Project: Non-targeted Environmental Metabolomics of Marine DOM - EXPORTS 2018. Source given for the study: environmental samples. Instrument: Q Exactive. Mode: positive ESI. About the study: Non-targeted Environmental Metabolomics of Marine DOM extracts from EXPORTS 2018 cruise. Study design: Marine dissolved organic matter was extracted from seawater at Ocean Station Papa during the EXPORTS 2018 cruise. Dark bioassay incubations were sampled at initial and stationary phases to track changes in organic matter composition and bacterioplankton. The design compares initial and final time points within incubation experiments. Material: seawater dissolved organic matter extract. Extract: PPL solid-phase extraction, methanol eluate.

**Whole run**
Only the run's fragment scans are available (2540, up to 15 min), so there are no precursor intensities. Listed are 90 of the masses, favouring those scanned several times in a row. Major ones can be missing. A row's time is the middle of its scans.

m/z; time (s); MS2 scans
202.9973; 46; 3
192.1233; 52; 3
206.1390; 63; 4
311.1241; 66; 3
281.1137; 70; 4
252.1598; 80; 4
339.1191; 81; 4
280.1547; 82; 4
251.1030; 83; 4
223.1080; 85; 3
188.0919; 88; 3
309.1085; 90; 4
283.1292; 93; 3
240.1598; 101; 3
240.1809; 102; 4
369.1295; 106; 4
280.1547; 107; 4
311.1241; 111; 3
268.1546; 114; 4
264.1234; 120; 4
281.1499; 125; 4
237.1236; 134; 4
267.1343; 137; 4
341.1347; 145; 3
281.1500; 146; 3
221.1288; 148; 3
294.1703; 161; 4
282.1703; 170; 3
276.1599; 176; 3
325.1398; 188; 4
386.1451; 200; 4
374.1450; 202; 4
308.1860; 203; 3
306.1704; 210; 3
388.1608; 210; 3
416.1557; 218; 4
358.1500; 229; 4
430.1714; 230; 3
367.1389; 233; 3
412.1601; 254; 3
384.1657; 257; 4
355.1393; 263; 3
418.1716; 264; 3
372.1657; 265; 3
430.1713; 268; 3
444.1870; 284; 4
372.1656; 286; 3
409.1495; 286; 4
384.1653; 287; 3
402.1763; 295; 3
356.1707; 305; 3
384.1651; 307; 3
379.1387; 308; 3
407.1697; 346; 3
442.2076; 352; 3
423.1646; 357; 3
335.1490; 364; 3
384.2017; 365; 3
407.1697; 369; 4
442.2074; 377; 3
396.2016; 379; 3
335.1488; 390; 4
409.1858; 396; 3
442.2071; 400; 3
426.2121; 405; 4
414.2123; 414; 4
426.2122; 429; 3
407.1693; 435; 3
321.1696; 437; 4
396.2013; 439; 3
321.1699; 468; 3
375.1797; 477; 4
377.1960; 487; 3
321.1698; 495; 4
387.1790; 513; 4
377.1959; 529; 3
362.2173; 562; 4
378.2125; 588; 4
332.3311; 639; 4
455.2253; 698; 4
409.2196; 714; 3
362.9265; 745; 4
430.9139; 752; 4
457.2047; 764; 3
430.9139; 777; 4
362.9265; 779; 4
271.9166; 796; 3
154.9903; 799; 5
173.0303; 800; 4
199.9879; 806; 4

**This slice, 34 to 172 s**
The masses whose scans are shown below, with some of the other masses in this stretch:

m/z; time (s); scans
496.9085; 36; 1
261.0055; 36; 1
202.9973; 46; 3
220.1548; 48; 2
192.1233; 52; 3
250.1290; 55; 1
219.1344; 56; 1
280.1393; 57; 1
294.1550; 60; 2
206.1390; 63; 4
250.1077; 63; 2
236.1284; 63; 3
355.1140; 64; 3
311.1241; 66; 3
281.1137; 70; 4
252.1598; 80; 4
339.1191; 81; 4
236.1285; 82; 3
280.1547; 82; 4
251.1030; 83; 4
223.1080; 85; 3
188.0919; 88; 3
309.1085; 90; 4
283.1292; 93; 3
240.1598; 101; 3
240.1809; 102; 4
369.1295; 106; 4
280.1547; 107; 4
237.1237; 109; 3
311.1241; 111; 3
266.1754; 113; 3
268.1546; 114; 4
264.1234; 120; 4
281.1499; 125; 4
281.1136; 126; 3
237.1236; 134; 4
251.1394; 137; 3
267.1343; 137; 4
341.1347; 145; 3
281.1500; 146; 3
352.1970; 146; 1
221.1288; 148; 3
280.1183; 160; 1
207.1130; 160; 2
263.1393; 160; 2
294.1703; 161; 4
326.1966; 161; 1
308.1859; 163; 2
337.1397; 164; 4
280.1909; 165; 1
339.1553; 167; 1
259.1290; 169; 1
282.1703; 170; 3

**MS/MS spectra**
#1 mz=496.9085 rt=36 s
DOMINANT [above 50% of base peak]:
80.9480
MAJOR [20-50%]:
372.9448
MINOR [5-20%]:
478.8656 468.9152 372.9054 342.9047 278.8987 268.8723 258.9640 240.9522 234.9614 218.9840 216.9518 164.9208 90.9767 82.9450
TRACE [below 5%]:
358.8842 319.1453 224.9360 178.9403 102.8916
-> Reads as inorganic or metal-containing ion. (p = 0.80)

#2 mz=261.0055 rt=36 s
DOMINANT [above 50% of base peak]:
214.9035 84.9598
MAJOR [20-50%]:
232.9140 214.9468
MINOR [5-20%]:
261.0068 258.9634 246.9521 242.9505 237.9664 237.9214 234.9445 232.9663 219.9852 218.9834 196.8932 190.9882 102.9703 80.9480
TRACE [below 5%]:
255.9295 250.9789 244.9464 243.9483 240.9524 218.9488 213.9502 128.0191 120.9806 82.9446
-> Reads as inorganic or metal-containing ion. (p = 0.65)

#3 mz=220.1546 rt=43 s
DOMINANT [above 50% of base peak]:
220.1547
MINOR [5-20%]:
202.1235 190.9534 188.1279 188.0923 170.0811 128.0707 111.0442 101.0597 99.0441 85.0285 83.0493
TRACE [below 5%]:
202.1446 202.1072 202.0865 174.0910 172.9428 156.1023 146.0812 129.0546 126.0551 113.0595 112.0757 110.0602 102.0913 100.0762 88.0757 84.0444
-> Ion C10H22NO4+, likely [M+H]+ of C10H21NO4; structure open. (p = 0.77).
Assigned peaks: m/z 220.1547 precursor | m/z 202.1446 C10H20NO3+ loss of H2O | m/z 188.1279 C9H18NO3+ loss of CH4O | m/z 156.1023 C8H14NO2+ | m/z 146.0812 C6H12NO3+ loss of C4H10O | m/z 113.0595 C6H9O2+ | m/z 112.0757 C6H10NO+ | m/z 111.0442 C6H7O2+ | m/z 110.0602 C6H8NO+ | m/z 102.0913 C5H12NO+ | m/z 101.0597 C5H9O2+ | m/z 100.0762 C5H10NO+ | m/z 99.0441 C5H7O2+ | m/z 88.0757 C4H10NO+ | m/z 85.0285 C4H5O2+ | m/z 84.0444 C4H6NO+ | m/z 83.0493 C5H7O+

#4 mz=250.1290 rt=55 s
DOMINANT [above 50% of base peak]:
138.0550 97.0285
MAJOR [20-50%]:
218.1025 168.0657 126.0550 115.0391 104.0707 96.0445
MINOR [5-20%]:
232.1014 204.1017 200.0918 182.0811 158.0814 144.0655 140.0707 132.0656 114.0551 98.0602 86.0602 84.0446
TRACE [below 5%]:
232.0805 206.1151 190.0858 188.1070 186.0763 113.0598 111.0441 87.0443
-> Ion C10H20NO6+, likely [M+H]+ of C10H19NO6; structure open. (p = 0.96). Class: Organooxygen compounds.
Assigned peaks: m/z 218.1025 C9H16NO5+ loss of CH4O | m/z 200.0918 C9H14NO4+ | m/z 182.0811 C9H12NO3+ | m/z 168.0657 C8H10NO3+ | m/z 158.0814 C7H12NO3+ loss of C3H8O3 | m/z 144.0655 C6H10NO3+ | m/z 140.0707 C7H10NO2+ | m/z 138.0550 C7H8NO2+ | m/z 132.0656 C5H10NO3+ | m/z 126.0550 C6H8NO2+ | m/z 115.0391 C5H7O3+ | m/z 114.0551 C5H8NO2+ | m/z 113.0598 C6H9O2+ | m/z 104.0707 C4H10NO2+ | m/z 98.0602 C5H8NO+ | m/z 97.0285 C5H5O2+ | m/z 96.0445 C5H6NO+ | m/z 87.0443 C4H7O2+ | m/z 86.0602 C4H8NO+ | m/z 84.0446 C4H6NO+

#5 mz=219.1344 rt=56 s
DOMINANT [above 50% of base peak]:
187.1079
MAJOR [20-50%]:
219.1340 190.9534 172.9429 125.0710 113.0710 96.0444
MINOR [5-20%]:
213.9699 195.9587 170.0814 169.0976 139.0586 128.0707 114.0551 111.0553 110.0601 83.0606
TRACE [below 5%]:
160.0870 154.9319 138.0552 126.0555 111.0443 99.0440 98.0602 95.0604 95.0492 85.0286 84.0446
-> The ion is C9H19N2O4+. (p = 1.00).
Assigned peaks: m/z 219.1340 precursor | m/z 187.1079 C8H15N2O3+ loss of CH4O | m/z 170.0814 C8H12NO3+ | m/z 169.0976 C8H13N2O2+ | m/z 138.0552 C7H8NO2+ | m/z 128.0707 C6H10NO2+ loss of C3H9NO2 | m/z 125.0710 C6H9N2O+ | m/z 114.0551 C5H8NO2+ | m/z 113.0710 C5H9N2O+ | m/z 111.0553 C5H7N2O+ | m/z 110.0601 C6H8NO+ | m/z 96.0444 C5H6NO+ | m/z 83.0606 C4H7N2+

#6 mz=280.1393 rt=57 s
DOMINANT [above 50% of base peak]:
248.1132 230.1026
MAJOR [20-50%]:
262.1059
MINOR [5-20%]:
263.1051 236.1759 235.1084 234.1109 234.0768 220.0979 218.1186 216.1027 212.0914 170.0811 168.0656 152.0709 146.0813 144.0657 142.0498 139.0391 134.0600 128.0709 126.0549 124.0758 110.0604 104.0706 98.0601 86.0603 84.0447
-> Ion C11H22NO7+, likely [M+H]+ of C11H21NO7; structure open. (p = 0.93). Class: Organooxygen compounds.
Assigned peaks: m/z 248.1132 C10H18NO6+ loss of CH4O | m/z 230.1026 C10H16NO5+ | m/z 212.0914 C10H14NO4+ | m/z 170.0811 C8H12NO3+ | m/z 168.0656 C8H10NO3+ | m/z 152.0709 C8H10NO2+ | m/z 146.0813 C6H12NO3+ | m/z 144.0657 C6H10NO3+ | m/z 142.0498 C6H8NO3+ | m/z 139.0391 C7H7O3+ | m/z 134.0600 C8H8NO+ | m/z 128.0709 C6H10NO2+ | m/z 126.0549 C6H8NO2+ | m/z 124.0758 C7H10NO+ | m/z 110.0604 C6H8NO+ | m/z 104.0706 C4H10NO2+ | m/z 98.0601 C5H8NO+ | m/z 86.0603 C4H8NO+ | m/z 84.0447 C4H6NO+

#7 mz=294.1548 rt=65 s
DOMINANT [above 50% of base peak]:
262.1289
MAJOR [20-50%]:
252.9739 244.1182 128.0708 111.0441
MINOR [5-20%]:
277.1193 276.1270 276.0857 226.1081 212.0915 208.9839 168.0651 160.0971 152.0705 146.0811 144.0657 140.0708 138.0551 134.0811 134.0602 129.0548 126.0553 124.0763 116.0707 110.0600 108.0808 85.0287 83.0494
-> Ion C12H24NO7+, likely [M+H]+ of C12H23NO7; structure open. (p = 0.93). Class: Organooxygen compounds.
Assigned peaks: m/z 262.1289 C11H20NO6+ loss of CH4O | m/z 244.1182 C11H18NO5+ | m/z 226.1081 C11H16NO4+ | m/z 212.0915 C10H14NO4+ | m/z 160.0971 C7H14NO3+ | m/z 152.0705 C8H10NO2+ | m/z 146.0811 C6H12NO3+ | m/z 144.0657 C6H10NO3+ | m/z 140.0708 C7H10NO2+ | m/z 138.0551 C7H8NO2+ | m/z 134.0811 C5H12NO3+ | m/z 134.0602 C8H8NO+ | m/z 129.0548 C6H9O3+ | m/z 128.0708 C6H10NO2+ | m/z 126.0553 C6H8NO2+ | m/z 124.0763 C7H10NO+ | m/z 116.0707 C5H10NO2+ | m/z 111.0441 C6H7O2+ | m/z 110.0600 C6H8NO+ | m/z 108.0808 C7H10N+ | m/z 85.0287 C4H5O2+ | m/z 83.0494 C5H7O+

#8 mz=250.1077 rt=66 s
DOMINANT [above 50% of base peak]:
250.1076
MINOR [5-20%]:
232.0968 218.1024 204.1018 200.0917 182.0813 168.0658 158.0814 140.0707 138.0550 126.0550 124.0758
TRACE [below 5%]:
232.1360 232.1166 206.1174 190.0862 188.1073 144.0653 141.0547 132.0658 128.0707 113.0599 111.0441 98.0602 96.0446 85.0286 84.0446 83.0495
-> The ion is C13H16NO4+. (p = 0.99).
Assigned peaks: m/z 250.1076 precursor | m/z 232.0968 C13H14NO3+ loss of H2O | m/z 206.1174 C12H16NO2+ loss of CO2 | m/z 204.1018 C12H14NO2+ loss of CH2O2 | m/z 200.0917 C9H14NO4+ loss of C4H2 | m/z 190.0862 C11H12NO2+ loss of C2H4O2 | m/z 188.1073 C12H14NO+ loss of CH2O3 | m/z 182.0813 C9H12NO3+ loss of C4H4O | m/z 168.0658 C8H10NO3+ loss of C5H6O | m/z 158.0814 C7H12NO3+ loss of C6H4O | m/z 144.0653 C6H10NO3+ | m/z 141.0547 C7H9O3+ | m/z 140.0707 C7H10NO2+ | m/z 138.0550 C7H8NO2+ | m/z 132.0658 C5H10NO3+ | m/z 128.0707 C6H10NO2+ | m/z 126.0550 C6H8NO2+ | m/z 124.0758 C7H10NO+ | m/z 113.0599 C6H9O2+ | m/z 111.0441 C6H7O2+ | m/z 98.0602 C5H8NO+ | m/z 96.0446 C5H6NO+ | m/z 85.0286 C4H5O2+ | m/z 84.0446 C4H6NO+ | m/z 83.0495 C5H7O+

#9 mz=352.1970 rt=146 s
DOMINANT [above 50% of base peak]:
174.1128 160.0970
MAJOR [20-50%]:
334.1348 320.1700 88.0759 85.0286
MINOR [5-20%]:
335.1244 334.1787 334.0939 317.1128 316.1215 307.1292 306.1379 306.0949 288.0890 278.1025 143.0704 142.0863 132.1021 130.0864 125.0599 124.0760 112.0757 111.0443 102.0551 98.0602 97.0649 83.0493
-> Ion C15H30NO8+, likely [M+H]+ of C15H29NO8; structure open. (p = 0.95). Class: Organooxygen compounds.
Assigned peaks: m/z 320.1700 C14H26NO7+ loss of CH4O | m/z 174.1128 C8H16NO3+ | m/z 160.0970 C7H14NO3+ | m/z 143.0704 C7H11O3+ | m/z 142.0863 C7H12NO2+ | m/z 132.1021 C6H14NO2+ | m/z 130.0864 C6H12NO2+ | m/z 125.0599 C7H9O2+ | m/z 124.0760 C7H10NO+ | m/z 112.0757 C6H10NO+ | m/z 111.0443 C6H7O2+ | m/z 102.0551 C4H8NO2+ | m/z 98.0602 C5H8NO+ | m/z 97.0649 C6H9O+ | m/z 88.0759 C4H10NO+ | m/z 85.0286 C4H5O2+ | m/z 83.0493 C5H7O+

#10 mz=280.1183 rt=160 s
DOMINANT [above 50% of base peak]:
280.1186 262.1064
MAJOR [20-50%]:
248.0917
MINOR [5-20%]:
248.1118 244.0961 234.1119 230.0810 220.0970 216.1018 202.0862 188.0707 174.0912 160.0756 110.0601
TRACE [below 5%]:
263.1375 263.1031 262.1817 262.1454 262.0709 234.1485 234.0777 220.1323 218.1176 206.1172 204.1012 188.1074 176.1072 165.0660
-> The ion is C14H18NO5+. (p = 1.00).
Assigned peaks: m/z 280.1186 precursor | m/z 248.0917 C13H14NO4+ loss of CH4O | m/z 244.0961 C14H14NO3+ loss of 2 H2O | m/z 234.1119 C13H16NO3+ loss of CH2O2 | m/z 230.0810 C13H12NO3+ | m/z 220.0970 C12H14NO3+ loss of C2H4O2 | m/z 218.1176 C13H16NO2+ loss of CH2O3 | m/z 216.1018 C13H14NO2+ loss of CH2O2 + H2O | m/z 206.1172 C12H16NO2+ loss of C2H2O3 | m/z 204.1012 C12H14NO2+ loss of C2H4O3 | m/z 202.0862 C12H12NO2+ loss of C2H6O3 | m/z 188.1074 C12H14NO+ loss of C2H4O4 | m/z 188.0707 C11H10NO2+ loss of C3H8O3 | m/z 176.1072 C11H14NO+ | m/z 174.0912 C11H12NO+ | m/z 160.0756 C10H10NO+ | m/z 110.0601 C6H8NO+

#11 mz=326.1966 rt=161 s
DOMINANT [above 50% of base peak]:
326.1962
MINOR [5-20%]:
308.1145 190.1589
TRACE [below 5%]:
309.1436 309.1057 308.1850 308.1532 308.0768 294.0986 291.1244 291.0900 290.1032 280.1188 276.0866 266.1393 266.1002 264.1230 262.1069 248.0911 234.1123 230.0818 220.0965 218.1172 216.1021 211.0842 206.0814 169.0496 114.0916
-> Probably not a sample metabolite as such: calcium adduct ion, CaC11H32N3O5+. (p = 0.65)

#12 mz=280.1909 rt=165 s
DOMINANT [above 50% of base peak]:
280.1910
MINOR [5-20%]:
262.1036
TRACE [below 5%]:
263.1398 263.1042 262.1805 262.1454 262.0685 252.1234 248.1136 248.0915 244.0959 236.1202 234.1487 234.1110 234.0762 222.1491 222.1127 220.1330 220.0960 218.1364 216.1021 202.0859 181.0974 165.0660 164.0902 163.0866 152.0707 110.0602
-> Best ion formula, uncertain: C16H26NO3+. A better scan would help confirm this.

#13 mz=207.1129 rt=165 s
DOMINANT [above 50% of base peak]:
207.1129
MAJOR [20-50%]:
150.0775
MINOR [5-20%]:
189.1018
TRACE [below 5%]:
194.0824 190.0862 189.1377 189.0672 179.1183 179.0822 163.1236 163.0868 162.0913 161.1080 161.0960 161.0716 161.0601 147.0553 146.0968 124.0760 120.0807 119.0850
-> The ion is C11H15N2O2+.

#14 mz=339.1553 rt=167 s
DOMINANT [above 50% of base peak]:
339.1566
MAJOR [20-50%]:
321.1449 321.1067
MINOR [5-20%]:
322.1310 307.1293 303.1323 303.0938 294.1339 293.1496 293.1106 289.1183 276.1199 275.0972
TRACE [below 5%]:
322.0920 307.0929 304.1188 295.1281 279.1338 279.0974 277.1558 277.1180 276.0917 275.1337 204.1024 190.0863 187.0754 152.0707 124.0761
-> Best ion formula, uncertain: C16H23N2O6+. (p = 0.55).
Assigned peaks: m/z 339.1566 precursor | m/z 321.1449 C16H21N2O5+ loss of H2O | m/z 307.1293 C15H19N2O5+ loss of CH4O | m/z 304.1188 C16H18NO5+ loss of H2O + NH3 | m/z 295.1281 C14H19N2O5+ loss of C2H4O | m/z 294.1339 C15H20NO5+ loss of CH3NO | m/z 293.1496 C15H21N2O4+ loss of CH2O2 | m/z 289.1183 C15H17N2O4+ | m/z 279.1338 C14H19N2O4+ loss of C2H4O2 | m/z 279.0974 C13H15N2O5+ loss of C3H8O | m/z 277.1558 C15H21N2O3+ loss of CH2O3 | m/z 277.1180 C14H17N2O4+ loss of C2H6O2 | m/z 204.1024 C12H14NO2+ | m/z 190.0863 C11H12NO2+ | m/z 187.0754 C12H11O2+ | m/z 152.0707 C8H10NO2+ | m/z 124.0761 C7H10NO+
Ranked candidates for C16H22N2O6 [M+H]+: Pyriferine b, C=C1CCC(OC)C(=O)C1=C(O)C1(C)NC(=O)CCC(N)C(=O)O1, p=0.11 | not listed, p=0.89

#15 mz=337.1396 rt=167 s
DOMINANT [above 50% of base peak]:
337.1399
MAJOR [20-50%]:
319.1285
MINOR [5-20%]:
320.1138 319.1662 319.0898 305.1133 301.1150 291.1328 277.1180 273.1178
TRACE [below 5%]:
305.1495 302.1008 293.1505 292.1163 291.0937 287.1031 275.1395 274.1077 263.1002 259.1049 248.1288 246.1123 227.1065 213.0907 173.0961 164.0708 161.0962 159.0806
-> Best ion formula, uncertain: C16H21N2O6+. (p = 0.90).
Assigned peaks: m/z 337.1399 precursor | m/z 320.1138 C16H18NO6+ loss of NH3 | m/z 319.1285 C16H19N2O5+ loss of H2O | m/z 305.1133 C15H17N2O5+ loss of CH4O | m/z 293.1505 C15H21N2O4+ loss of CO2 | m/z 287.1031 C15H15N2O4+ | m/z 277.1180 C14H17N2O4+ loss of C2H4O2 | m/z 275.1395 C15H19N2O3+ loss of CH2O3 | m/z 274.1077 C15H16NO4+ loss of CH5NO2 | m/z 259.1049 C11H17NO6+• | m/z 248.1288 C14H18NO3+ loss of C2H3NO3 | m/z 246.1123 C14H16NO3+ loss of C2H5NO3 | m/z 227.1065 C15H15O2+ | m/z 213.0907 C14H13O2+ | m/z 173.0961 C12H13O+ | m/z 164.0708 C9H10NO2+ | m/z 161.0962 C11H13O+ | m/z 159.0806 C11H11O+

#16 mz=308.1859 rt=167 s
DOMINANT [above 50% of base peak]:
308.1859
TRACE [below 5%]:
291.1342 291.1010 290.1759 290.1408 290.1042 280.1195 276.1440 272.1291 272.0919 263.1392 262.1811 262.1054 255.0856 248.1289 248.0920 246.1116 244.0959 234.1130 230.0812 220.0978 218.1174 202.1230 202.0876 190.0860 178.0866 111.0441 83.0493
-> Best ion formula, uncertain: C17H26NO4+. A better scan would help confirm this.

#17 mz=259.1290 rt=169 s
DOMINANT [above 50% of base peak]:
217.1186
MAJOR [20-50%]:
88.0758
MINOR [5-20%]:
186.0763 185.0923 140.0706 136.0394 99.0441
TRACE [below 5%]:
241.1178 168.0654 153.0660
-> Ion C11H19N2O5+, likely [M+H]+ of C11H18N2O5; structure open. (p = 0.91).
Assigned peaks: m/z 217.1186 C9H17N2O4+ loss of C2H2O | m/z 186.0763 C8H12NO4+ loss of C3H7NO | m/z 185.0923 C8H13N2O3+ loss of C3H6O2 | m/z 168.0654 C8H10NO3+ loss of C3H9NO2 | m/z 140.0706 C7H10NO2+ | m/z 136.0394 C7H6NO2+ | m/z 99.0441 C5H7O2+ | m/z 88.0758 C4H10NO+

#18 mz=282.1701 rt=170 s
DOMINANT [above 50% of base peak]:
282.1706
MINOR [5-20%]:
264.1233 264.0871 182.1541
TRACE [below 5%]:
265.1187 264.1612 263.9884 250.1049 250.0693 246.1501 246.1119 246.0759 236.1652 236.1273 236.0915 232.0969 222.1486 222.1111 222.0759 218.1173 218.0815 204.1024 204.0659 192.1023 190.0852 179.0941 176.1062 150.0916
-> Ion C15H24NO4+, likely [M+H]+ of C15H23NO4; structure open.

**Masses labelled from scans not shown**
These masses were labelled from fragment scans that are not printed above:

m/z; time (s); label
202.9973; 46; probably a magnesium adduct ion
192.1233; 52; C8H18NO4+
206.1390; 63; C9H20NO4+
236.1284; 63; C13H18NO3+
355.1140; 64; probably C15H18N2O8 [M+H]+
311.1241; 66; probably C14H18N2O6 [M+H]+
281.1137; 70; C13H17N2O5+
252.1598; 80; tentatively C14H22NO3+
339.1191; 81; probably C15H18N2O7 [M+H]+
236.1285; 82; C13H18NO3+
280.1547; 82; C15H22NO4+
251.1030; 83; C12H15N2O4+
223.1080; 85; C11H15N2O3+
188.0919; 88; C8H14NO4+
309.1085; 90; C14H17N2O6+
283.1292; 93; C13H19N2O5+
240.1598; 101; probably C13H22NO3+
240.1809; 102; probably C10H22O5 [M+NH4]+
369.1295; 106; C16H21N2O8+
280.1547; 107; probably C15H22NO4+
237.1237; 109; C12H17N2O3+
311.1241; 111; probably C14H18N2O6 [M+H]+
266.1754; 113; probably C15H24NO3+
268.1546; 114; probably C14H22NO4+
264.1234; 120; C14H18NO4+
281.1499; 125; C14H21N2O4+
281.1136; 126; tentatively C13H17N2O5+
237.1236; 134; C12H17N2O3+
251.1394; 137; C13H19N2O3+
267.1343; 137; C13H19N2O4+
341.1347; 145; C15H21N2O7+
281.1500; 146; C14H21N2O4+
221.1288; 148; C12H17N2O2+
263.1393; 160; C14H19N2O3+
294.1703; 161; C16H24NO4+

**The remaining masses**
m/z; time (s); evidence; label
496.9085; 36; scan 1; probably an inorganic or metal-containing ion
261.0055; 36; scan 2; probably an inorganic or metal-containing ion
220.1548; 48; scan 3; probably C10H21NO4 [M+H]+
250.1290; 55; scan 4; probably C10H19NO6 [M+H]+
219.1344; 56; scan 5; C9H19N2O4+
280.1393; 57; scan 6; probably C11H21NO7 [M+H]+
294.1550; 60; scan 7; probably C12H23NO7 [M+H]+
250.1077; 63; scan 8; C13H16NO4+
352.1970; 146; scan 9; probably C15H29NO8 [M+H]+
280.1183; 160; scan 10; C14H18NO5+
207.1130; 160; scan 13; probably C11H15N2O2+
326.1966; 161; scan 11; probably a calcium adduct ion
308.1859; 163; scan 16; tentatively C17H26NO4+
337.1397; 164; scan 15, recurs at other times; tentatively C16H21N2O6+ (perhaps background, or a peak's tail)
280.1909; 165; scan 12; tentatively C16H26NO3+
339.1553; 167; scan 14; tentatively C16H23N2O6+
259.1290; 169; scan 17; probably C11H18N2O5 [M+H]+
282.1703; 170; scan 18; probably C15H23NO4 [M+H]+